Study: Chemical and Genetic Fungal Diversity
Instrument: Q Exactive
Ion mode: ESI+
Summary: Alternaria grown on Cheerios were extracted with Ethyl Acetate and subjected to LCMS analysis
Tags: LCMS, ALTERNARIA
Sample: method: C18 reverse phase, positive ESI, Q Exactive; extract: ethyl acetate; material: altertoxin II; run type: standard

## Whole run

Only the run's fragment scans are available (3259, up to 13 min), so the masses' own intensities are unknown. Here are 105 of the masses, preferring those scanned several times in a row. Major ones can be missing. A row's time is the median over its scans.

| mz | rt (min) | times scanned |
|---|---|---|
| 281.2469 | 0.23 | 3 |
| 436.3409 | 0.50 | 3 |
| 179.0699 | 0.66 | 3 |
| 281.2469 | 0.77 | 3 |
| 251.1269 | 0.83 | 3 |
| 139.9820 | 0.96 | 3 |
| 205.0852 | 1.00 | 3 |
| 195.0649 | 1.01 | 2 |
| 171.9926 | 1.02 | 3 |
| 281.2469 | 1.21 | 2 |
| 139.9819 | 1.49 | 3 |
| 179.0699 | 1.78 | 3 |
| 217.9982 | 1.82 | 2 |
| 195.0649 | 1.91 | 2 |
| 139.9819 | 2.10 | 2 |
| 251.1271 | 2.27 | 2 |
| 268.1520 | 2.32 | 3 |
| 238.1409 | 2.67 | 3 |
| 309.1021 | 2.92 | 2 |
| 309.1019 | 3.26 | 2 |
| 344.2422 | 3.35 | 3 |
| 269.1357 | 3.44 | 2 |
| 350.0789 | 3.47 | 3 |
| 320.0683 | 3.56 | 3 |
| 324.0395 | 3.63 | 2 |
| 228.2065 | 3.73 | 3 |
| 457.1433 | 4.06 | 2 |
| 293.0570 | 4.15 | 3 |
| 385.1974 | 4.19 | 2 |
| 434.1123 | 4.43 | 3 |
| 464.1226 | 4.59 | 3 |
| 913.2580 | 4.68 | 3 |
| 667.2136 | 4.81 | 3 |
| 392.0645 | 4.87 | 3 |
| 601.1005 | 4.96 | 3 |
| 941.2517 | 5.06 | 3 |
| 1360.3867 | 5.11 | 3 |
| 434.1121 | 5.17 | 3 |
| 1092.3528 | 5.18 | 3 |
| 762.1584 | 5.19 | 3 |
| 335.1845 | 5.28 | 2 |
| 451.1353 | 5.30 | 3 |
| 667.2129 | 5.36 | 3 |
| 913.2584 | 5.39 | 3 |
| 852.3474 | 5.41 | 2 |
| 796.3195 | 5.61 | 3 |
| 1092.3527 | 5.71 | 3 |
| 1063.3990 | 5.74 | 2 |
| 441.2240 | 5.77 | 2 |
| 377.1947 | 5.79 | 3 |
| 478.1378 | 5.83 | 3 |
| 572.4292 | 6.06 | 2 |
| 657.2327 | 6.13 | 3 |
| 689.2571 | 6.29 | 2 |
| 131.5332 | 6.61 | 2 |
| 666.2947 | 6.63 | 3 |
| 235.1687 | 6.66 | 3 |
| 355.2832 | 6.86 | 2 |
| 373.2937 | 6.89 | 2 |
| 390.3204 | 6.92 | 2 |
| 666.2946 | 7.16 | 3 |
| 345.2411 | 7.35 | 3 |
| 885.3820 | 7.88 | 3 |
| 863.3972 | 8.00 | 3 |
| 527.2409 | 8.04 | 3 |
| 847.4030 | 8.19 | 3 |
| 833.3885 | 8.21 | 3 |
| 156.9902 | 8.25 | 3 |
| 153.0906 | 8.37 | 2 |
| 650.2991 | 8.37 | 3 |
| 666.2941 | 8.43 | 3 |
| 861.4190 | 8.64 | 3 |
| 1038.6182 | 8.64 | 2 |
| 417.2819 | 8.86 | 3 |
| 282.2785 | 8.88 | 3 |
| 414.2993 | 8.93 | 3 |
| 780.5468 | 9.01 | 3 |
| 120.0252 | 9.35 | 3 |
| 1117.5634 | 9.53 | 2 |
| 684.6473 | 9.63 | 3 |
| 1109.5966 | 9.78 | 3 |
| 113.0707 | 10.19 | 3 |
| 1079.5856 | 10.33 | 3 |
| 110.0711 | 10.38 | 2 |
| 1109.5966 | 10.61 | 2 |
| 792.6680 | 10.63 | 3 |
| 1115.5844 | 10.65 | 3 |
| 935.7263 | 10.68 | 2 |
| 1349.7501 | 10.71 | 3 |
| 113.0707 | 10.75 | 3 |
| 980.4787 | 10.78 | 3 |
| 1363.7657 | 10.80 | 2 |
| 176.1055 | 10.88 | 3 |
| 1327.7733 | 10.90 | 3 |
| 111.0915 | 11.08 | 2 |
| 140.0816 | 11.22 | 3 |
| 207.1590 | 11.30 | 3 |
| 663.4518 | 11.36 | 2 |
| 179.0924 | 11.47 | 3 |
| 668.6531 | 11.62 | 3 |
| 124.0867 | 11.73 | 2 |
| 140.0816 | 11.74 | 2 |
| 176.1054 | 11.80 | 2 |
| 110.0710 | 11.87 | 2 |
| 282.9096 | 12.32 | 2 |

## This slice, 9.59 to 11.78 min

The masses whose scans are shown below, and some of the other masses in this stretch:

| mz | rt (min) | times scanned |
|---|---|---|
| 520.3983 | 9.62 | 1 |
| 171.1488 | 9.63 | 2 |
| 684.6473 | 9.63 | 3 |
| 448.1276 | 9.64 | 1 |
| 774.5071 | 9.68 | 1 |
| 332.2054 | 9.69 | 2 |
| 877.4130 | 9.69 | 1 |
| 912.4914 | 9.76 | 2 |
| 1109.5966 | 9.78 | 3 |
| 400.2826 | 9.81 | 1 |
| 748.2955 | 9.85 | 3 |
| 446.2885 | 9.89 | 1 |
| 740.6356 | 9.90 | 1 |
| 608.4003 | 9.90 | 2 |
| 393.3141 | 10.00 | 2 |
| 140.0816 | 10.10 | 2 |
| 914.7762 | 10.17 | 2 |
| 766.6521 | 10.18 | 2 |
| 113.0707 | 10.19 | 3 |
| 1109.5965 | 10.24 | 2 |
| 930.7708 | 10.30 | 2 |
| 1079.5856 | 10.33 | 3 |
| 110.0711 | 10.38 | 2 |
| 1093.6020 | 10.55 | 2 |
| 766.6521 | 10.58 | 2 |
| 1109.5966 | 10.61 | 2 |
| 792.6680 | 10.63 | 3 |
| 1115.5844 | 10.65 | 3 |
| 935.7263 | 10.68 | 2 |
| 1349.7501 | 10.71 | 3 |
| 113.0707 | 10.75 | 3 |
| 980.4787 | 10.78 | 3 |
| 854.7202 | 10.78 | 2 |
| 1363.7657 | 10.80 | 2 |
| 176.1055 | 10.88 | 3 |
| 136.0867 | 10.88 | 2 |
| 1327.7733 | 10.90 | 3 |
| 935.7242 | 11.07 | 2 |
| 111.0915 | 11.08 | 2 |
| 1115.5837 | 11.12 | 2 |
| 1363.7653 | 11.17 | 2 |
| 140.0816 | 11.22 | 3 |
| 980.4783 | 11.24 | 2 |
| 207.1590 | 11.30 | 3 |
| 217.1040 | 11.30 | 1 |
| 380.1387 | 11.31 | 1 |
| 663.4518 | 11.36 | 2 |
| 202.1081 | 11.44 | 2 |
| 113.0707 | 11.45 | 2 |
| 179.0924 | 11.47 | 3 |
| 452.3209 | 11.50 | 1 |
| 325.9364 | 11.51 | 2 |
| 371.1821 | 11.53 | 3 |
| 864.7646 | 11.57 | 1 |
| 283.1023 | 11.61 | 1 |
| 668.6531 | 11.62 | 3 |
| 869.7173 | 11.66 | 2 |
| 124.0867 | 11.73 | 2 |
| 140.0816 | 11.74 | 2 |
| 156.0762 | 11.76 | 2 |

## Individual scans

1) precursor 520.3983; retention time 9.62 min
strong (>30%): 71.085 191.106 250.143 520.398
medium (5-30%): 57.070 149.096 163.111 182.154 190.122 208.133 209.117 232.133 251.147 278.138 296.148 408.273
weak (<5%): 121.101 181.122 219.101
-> Ion formula probably C31H54NO5+.
Fragment ions: 57.070 C4H9+; 71.085 C5H11+; 149.096 C10H13O+; 163.111 C11H15O+; 182.154 C11H20NO+; 190.122 C12H16NO+; 191.106 C12H15O2+; 208.133 C12H18NO2+; 209.117 C12H17O3+; 232.133 C14H18NO2+; 250.143 C14H20NO3+; 278.138 C15H20NO4+; 296.148 C15H22NO5+; 408.273 C23H38NO5+; 520.398 C31H54NO5+ precursor

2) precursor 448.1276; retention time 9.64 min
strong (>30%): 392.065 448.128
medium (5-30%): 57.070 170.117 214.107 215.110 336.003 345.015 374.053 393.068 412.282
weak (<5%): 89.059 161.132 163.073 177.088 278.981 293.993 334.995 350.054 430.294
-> Formula candidates: C18H28NO8P2+ 0.53. Assuming C18H28NO8P2+: peaks explained: 392.065 C14H20NO8P2+, 374.053 C14H18NO7P2+, 336.003 C10H12NO8P2+, 214.107 C10H16NO4+, 170.117 C9H16NO2+, 161.132 C12H17+, 89.059 C4H9O2+, 57.070 C4H9+. Losses from the precursor: C4H8 to 392.065.

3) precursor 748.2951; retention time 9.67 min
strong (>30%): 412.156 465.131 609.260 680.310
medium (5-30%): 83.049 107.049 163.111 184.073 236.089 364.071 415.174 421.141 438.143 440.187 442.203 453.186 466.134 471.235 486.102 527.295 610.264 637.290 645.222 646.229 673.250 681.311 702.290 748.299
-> Losses from the precursor: CH2O2 to 702.290. Low-mass fragments fit 163.111 C11H15O+, 107.049 C7H7O+, 83.049 C5H7O+.

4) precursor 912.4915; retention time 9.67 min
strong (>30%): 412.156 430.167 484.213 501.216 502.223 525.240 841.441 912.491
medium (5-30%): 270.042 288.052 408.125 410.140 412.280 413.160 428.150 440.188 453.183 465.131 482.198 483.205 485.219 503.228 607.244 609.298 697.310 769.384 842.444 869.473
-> Unassigned.

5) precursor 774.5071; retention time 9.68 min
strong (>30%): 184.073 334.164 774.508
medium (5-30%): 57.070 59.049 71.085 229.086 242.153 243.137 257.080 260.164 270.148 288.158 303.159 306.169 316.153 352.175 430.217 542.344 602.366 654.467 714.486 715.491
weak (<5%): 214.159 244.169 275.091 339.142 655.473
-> Fragments are those of a phosphatidylcholine. Mass fits PC 36:8, C44H72NO8P, as [M+H]+.
Fragment ions: 57.070 C4H9+; 59.049 C3H7O+; 71.085 C5H11+; 184.073 C5H15NO4P+; 214.159 C15H20N+; 229.086 C14H13O3+; 242.153 C16H20NO+; 243.137 C16H19O2+; 244.169 C16H22NO+; 257.080 C15H13O4+; 260.164 C16H22NO2+; 270.148 C17H20NO2+; 275.091 C15H15O5+; 288.158 C17H22NO3+; 303.159 C18H23O4+; 306.169 C17H24NO4+; 316.153 C18H22NO4+; 334.164 C18H24NO5+; 714.486 C42H69NO6P+ (loss of C2H4O2); 774.508 C44H73NO8P+ precursor

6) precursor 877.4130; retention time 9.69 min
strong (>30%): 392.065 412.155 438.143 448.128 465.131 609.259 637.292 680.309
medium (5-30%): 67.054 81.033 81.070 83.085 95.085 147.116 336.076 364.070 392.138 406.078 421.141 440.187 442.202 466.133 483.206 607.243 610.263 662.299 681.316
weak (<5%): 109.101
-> Ion formula probably C52H61O12+. Another ion of the same compound would help confirm this.

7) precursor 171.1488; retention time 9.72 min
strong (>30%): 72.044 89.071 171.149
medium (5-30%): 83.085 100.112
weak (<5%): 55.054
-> Likely formula C9H18N2O ([M+H]+, ion C9H19N2O+).
Fragment ions: 55.054 C4H7+; 72.044 C3H6NO+ (loss of C6H13N); 83.085 C6H11+ (loss of C3H8N2O); 89.071 C3H9N2O+ (loss of C6H10); 100.112 C6H14N+ (loss of C3H5NO); 171.149 C9H19N2O+ precursor
Possible structures for C9H18N2O [M+H]+ (probability): 0.28 3-Cyclohexyl-1,1-dimethylurea, CN(C)C(=O)NC1CCCCC1; 0.72 not listed

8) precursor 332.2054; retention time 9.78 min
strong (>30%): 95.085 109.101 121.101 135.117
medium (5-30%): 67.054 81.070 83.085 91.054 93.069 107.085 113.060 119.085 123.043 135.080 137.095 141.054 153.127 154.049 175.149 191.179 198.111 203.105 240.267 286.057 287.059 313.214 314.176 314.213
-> Ion formula probably C16H30NO6+.
Fragment ions: 67.054 C5H7+; 81.070 C6H9+; 83.085 C6H11+; 91.054 C7H7+; 93.069 C7H9+; 95.085 C7H11+; 107.085 C8H11+; 109.101 C8H13+; 113.060 C6H9O2+; 119.085 C9H11+; 121.101 C9H13+; 123.043 C7H7O2+; 135.080 C9H11O+; 135.117 C10H15+; 137.095 C9H13O+; 141.054 C7H9O3+; 153.127 C10H17O+; 154.049 C7H8NO3+; 191.179 C14H23+; 198.111 C10H16NO3+

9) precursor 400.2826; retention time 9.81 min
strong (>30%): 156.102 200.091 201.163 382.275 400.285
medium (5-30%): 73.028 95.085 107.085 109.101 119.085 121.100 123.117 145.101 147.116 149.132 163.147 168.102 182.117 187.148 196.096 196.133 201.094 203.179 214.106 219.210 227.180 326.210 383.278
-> Likely formula C25H37NO3 ([M+H]+, ion C25H38NO3+).
Fragment ions: 73.028 C3H5O2+; 95.085 C7H11+; 107.085 C8H11+; 109.101 C8H13+; 119.085 C9H11+; 121.100 C9H13+; 123.117 C9H15+; 145.101 C11H13+; 147.116 C11H15+; 149.132 C11H17+; 156.102 C8H14NO2+; 163.147 C12H19+; 168.102 C9H14NO2+; 182.117 C10H16NO2+; 187.148 C14H19+; 196.096 C10H14NO3+; 196.133 C11H18NO2+; 201.163 C15H21+; 203.179 C15H23+; 219.210 C16H27+; 227.180 C17H23+; 326.210 C21H28NO2+ (loss of C4H10O); 382.275 C25H36NO2+ (loss of H2O); 400.285 C25H38NO3+ precursor

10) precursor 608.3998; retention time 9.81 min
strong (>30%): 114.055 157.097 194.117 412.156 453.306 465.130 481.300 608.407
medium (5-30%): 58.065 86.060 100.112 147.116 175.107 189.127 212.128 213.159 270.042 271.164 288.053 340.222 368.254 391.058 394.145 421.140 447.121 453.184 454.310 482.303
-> Likely formula C31H53N5O7 ([M+H]+, ion C31H54N5O7+). Class: Peptidomimetics.
Fragment ions: 58.065 C3H8N+; 86.060 C4H8NO+; 100.112 C6H14N+; 114.055 C5H8NO2+; 147.116 C11H15+; 157.097 C7H13N2O2+; 175.107 C7H15N2O3+; 189.127 C13H17O+; 194.117 C11H16NO2+; 212.128 C11H18NO3+; 213.159 C11H21N2O2+; 271.164 C13H23N2O4+; 340.222 C17H30N3O4+; 368.254 C19H34N3O4+; 453.306 C23H41N4O5+; 481.300 C24H41N4O6+; 608.407 C31H54N5O7+ precursor
Possible structures for C31H53N5O7 [M+H]+ (probability): 0.10 CCC(C)C1NC(=O)C2CCCN2C(=O)C(C(C)CC)OC(=O)CCNC(=O)C(C)N(C)C(=O)C(C(C)CC)N(C)C1=O; 0.05 CCC(C)C1N=C(O)C2CCCN2C(=O)C(CC(C)C)OC(=O)CCN=C(O)C(C)N(C)C(=O)C(C(C)CC)N(C)C1=O; 0.85 not listed

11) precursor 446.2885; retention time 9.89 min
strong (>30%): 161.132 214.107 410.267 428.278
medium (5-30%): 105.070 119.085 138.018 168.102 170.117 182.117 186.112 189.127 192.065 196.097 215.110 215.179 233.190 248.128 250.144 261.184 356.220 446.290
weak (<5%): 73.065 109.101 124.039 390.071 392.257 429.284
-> Likely formula C26H39NO5 ([M+H]+, ion C26H40NO5+).
Fragment ions: 73.065 C4H9O+; 105.070 C8H9+; 109.101 C8H13+; 119.085 C9H11+; 124.039 C6H6NO2+; 138.018 C6H4NO3+; 161.132 C12H17+; 168.102 C9H14NO2+; 170.117 C9H16NO2+; 182.117 C10H16NO2+; 186.112 C9H16NO3+; 189.127 C13H17O+; 192.065 C10H10NO3+; 196.097 C10H14NO3+; 214.107 C10H16NO4+; 215.179 C16H23+; 233.190 C16H25O+; 248.128 C14H18NO3+; 250.144 C14H20NO3+; 261.184 C17H25O2+; 356.220 C22H30NO3+ (loss of C4H10O2); 392.257 C26H34NO2+ (loss of 3 H2O); 410.267 C26H36NO3+ (loss of 2 H2O); 428.278 C26H38NO4+ (loss of H2O); 446.290 C26H40NO5+ precursor

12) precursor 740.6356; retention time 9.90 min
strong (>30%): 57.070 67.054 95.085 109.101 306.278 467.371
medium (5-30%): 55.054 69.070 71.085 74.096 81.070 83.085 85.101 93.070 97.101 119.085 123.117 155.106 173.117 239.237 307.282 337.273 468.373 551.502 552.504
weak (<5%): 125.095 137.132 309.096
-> Composition C44H86NO7+; not identified further. Class: Glycerolipids.
Fragment ions: 55.054 C4H7+; 57.070 C4H9+; 67.054 C5H7+; 69.070 C5H9+; 71.085 C5H11+; 81.070 C6H9+; 83.085 C6H11+; 85.101 C6H13+; 93.070 C7H9+; 95.085 C7H11+; 97.101 C7H13+; 109.101 C8H13+; 119.085 C9H11+; 123.117 C9H15+; 125.095 C8H13O+; 155.106 C9H15O2+; 173.117 C9H17O3+; 239.237 C16H31O+; 306.278 C20H36NO+; 337.273 C21H37O3+; 467.371 C28H51O5+; 551.502 C35H67O4+

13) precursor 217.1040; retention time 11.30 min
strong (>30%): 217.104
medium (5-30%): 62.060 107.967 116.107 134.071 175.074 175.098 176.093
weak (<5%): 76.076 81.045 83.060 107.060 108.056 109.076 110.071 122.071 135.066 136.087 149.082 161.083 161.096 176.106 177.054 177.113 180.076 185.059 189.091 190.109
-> Low-mass fragments fit 149.082 C7H9N4+, 136.087 C7H10N3+, 135.066 C6H7N4+, 134.071 C7H8N3+, 122.071 C6H8N3+, 110.071 C5H8N3+, 108.056 C5H6N3+, 107.060 C6H7N2+, 83.060 C4H7N2+.

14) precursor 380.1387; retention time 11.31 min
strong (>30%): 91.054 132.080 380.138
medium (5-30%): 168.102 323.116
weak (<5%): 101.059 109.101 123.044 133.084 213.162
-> [M+H]+ of C24H17N3O2, probably Benzomalvin B, CN1C(=O)c2ccccc2-n2c(nc3ccccc3c2=O)C1=Cc1ccccc1. Class: Pyrimidodiazepines.
Fragment ions: 91.054 C7H7+ benzyl/tropylium; 132.080 C9H10N+; 380.138 C24H18N3O2+ precursor
Possible structures for C24H17N3O2 [M+H]+ (probability): 0.71 Benzomalvin B, CN1C(=O)c2ccccc2-n2c(nc3ccccc3c2=O)C1=Cc1ccccc1; 0.29 not listed

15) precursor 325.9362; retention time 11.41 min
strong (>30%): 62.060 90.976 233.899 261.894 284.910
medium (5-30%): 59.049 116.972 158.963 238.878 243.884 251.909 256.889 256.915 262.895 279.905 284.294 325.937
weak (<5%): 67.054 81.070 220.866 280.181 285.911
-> Reads as inorganic or metal-containing ion.

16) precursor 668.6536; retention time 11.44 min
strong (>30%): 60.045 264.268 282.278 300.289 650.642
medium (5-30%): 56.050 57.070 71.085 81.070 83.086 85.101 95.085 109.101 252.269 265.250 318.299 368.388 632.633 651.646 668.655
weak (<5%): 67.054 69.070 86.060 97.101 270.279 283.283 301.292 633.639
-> Likely the lipid Cer 42:0;O3 (C42H85NO4, [M+H]+).
Fragment ions: 56.050 C3H6N+; 57.070 C4H9+; 60.045 C2H6NO+; 67.054 C5H7+; 69.070 C5H9+; 71.085 C5H11+; 81.070 C6H9+; 83.086 C6H11+; 85.101 C6H13+; 95.085 C7H11+; 97.101 C7H13+; 109.101 C8H13+; 252.269 C17H34N+; 264.268 C18H34N+; 270.279 C17H36NO+; 282.278 C18H36NO+; 300.289 C18H38NO2+; 318.299 C18H40NO3+; 368.388 C24H50NO+; 632.633 C42H82NO2+ (loss of 2 H2O); 650.642 C42H84NO3+ (loss of H2O); 668.655 C42H86NO4+ precursor

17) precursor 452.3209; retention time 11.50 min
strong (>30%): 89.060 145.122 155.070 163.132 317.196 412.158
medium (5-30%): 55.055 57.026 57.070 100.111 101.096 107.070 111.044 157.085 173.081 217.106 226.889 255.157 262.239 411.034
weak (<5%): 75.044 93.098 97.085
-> [M+NH4]+ of C22H42O8; best candidate, uncertain: Bis[2-(2-butoxyethoxy)ethyl] hexandioate, CCCCOCCOCCOC(=O)CCCCC(=O)OCCOCCOCCCC.
Fragment ions: 55.055 C4H7+; 57.070 C4H9+; 75.044 C3H7O2+; 89.060 C4H9O2+; 101.096 C6H13O+; 107.070 C4H11O3+; 111.044 C6H7O2+; 145.122 C8H17O2+; 155.070 C8H11O3+; 157.085 C8H13O3+; 163.132 C8H19O3+; 173.081 C8H13O4+; 217.106 C10H17O5+
Possible structures for C22H42O8 [M+NH4]+ (probability): 0.69 Bis[2-(2-butoxyethoxy)ethyl] hexandioate, CCCCOCCOCCOC(=O)CCCCC(=O)OCCOCCOCCCC; 0.03 bis[2-(2-butoxyethoxy)ethyl] 2-propylpropanedioate, CCCCOCCOCCOC(=O)C(CCC)C(=O)OCCOCCOCCCC; 0.28 not listed

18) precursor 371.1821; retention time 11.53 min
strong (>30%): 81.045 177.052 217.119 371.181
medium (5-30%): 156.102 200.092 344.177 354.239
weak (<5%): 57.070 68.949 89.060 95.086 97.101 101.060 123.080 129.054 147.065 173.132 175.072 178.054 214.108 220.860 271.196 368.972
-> Likely formula C20H28O5 ([M+Na]+, ion C20H28NaO5+). Another ion of the same compound would help confirm this.
Fragment ions: 57.070 C4H9+; 95.086 C7H11+; 97.101 C7H13+; 129.054 C6H9O3+; 147.065 C6H11O4+; 173.132 C13H17+; 177.052 C8H10NaO3+; 217.119 C12H18NaO2+; 371.181 C20H28NaO5+ precursor

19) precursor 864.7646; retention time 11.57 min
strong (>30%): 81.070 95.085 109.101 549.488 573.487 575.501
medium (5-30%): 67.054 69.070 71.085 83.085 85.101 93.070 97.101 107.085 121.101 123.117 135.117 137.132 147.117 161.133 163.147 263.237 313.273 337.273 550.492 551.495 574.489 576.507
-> Ion formula probably C53H102NO7+.
Fragment ions: 67.054 C5H7+; 69.070 C5H9+; 71.085 C5H11+; 81.070 C6H9+; 83.085 C6H11+; 85.101 C6H13+; 93.070 C7H9+; 95.085 C7H11+; 97.101 C7H13+; 107.085 C8H11+; 109.101 C8H13+; 121.101 C9H13+; 123.117 C9H15+; 135.117 C10H15+; 137.132 C10H17+; 147.117 C11H15+; 161.133 C12H17+; 163.147 C12H19+; 263.237 C18H31O+; 313.273 C19H37O3+; 337.273 C21H37O3+; 549.488 C35H65O4+; 575.501 C37H67O4+

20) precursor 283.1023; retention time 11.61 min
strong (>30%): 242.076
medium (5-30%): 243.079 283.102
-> Formula candidates: C14H20ClN2S+ 0.34.

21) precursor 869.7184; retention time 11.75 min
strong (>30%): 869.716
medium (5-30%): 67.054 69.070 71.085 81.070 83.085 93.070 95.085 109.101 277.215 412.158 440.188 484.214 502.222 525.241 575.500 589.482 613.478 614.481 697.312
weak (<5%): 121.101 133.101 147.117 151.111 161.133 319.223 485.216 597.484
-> Low-mass fragments fit 161.133 C12H17+, 151.111 C10H15O+, 147.117 C11H15+, 133.101 C10H13+, 121.101 C9H13+, 109.101 C8H13+, 95.085 C7H11+, 93.070 C7H9+, 83.085 C6H11+, 81.070 C6H9+, 71.085 C5H11+, 69.070 C5H9+, 67.054 C5H7+.

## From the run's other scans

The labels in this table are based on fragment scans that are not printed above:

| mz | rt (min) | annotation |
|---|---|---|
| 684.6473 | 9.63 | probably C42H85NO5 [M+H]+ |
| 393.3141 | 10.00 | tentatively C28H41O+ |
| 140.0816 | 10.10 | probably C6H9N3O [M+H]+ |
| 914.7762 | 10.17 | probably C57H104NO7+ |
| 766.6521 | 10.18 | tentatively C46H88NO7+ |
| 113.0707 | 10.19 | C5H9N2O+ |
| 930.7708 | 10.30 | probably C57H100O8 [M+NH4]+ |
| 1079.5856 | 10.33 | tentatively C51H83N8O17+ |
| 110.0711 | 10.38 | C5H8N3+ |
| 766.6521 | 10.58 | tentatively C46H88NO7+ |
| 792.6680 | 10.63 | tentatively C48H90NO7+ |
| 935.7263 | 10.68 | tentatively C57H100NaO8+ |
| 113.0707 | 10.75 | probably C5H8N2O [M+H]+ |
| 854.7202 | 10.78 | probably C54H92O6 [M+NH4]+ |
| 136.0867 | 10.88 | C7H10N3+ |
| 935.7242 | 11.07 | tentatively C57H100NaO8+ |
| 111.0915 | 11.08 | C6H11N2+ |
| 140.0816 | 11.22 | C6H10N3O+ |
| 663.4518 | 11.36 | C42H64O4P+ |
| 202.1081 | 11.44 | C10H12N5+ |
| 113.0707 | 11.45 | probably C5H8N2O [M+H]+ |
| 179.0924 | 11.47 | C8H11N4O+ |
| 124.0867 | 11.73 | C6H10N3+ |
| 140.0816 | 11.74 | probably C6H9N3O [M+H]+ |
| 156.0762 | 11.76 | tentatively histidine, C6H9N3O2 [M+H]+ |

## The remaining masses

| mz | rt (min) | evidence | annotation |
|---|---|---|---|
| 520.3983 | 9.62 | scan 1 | tentatively C31H54NO5+ |
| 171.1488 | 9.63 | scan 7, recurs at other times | probably C9H18N2O [M+H]+ (perhaps background, or a peak's tail) |
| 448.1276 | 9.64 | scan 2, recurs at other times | unknown (perhaps background, or a peak's tail) |
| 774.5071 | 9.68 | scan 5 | PC 36:8, C44H72NO8P [M+H]+ |
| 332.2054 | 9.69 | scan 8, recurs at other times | tentatively C16H30NO6+ (perhaps background, or a peak's tail) |
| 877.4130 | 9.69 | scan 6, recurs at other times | tentatively C52H61O12+ (perhaps background, or a peak's tail) |
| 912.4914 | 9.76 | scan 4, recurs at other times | unknown (perhaps background, or a peak's tail) |
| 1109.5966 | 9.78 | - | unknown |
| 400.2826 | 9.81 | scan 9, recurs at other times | probably C25H37NO3 [M+H]+ (perhaps background, or a peak's tail) |
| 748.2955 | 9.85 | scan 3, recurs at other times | unknown (perhaps background, or a peak's tail) |
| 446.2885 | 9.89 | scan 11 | probably C26H39NO5 [M+H]+ |
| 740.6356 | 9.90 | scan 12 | C44H86NO7+ |
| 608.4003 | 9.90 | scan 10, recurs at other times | probably C31H53N5O7 [M+H]+ (perhaps background, or a peak's tail) |
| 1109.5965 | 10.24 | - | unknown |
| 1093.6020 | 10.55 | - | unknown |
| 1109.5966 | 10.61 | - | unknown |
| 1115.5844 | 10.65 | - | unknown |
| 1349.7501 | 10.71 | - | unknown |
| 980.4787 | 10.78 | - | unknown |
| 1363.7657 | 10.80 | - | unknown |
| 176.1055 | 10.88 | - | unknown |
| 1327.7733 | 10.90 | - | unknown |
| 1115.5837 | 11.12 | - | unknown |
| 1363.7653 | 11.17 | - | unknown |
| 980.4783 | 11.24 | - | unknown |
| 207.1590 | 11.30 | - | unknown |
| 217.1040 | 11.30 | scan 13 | unknown |
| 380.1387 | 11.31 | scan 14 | likely Benzomalvin B, C24H17N3O2 [M+H]+ |
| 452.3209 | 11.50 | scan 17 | tentatively Bis[2-(2-butoxyethoxy)ethyl] hexandioate, C22H42O8 [M+NH4]+, usually a lab contaminant |
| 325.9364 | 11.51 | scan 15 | probably an inorganic or metal-containing ion |
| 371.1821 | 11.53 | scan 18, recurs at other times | probably C20H28O5 [M+Na]+ (perhaps background, or a peak's tail) |
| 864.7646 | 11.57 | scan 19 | tentatively C53H102NO7+ |
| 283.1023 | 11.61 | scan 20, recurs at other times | unknown (perhaps background, or a peak's tail) |
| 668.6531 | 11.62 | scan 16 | likely Cer 42:0;O3, C42H85NO4 [M+H]+ |
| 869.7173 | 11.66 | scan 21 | unknown |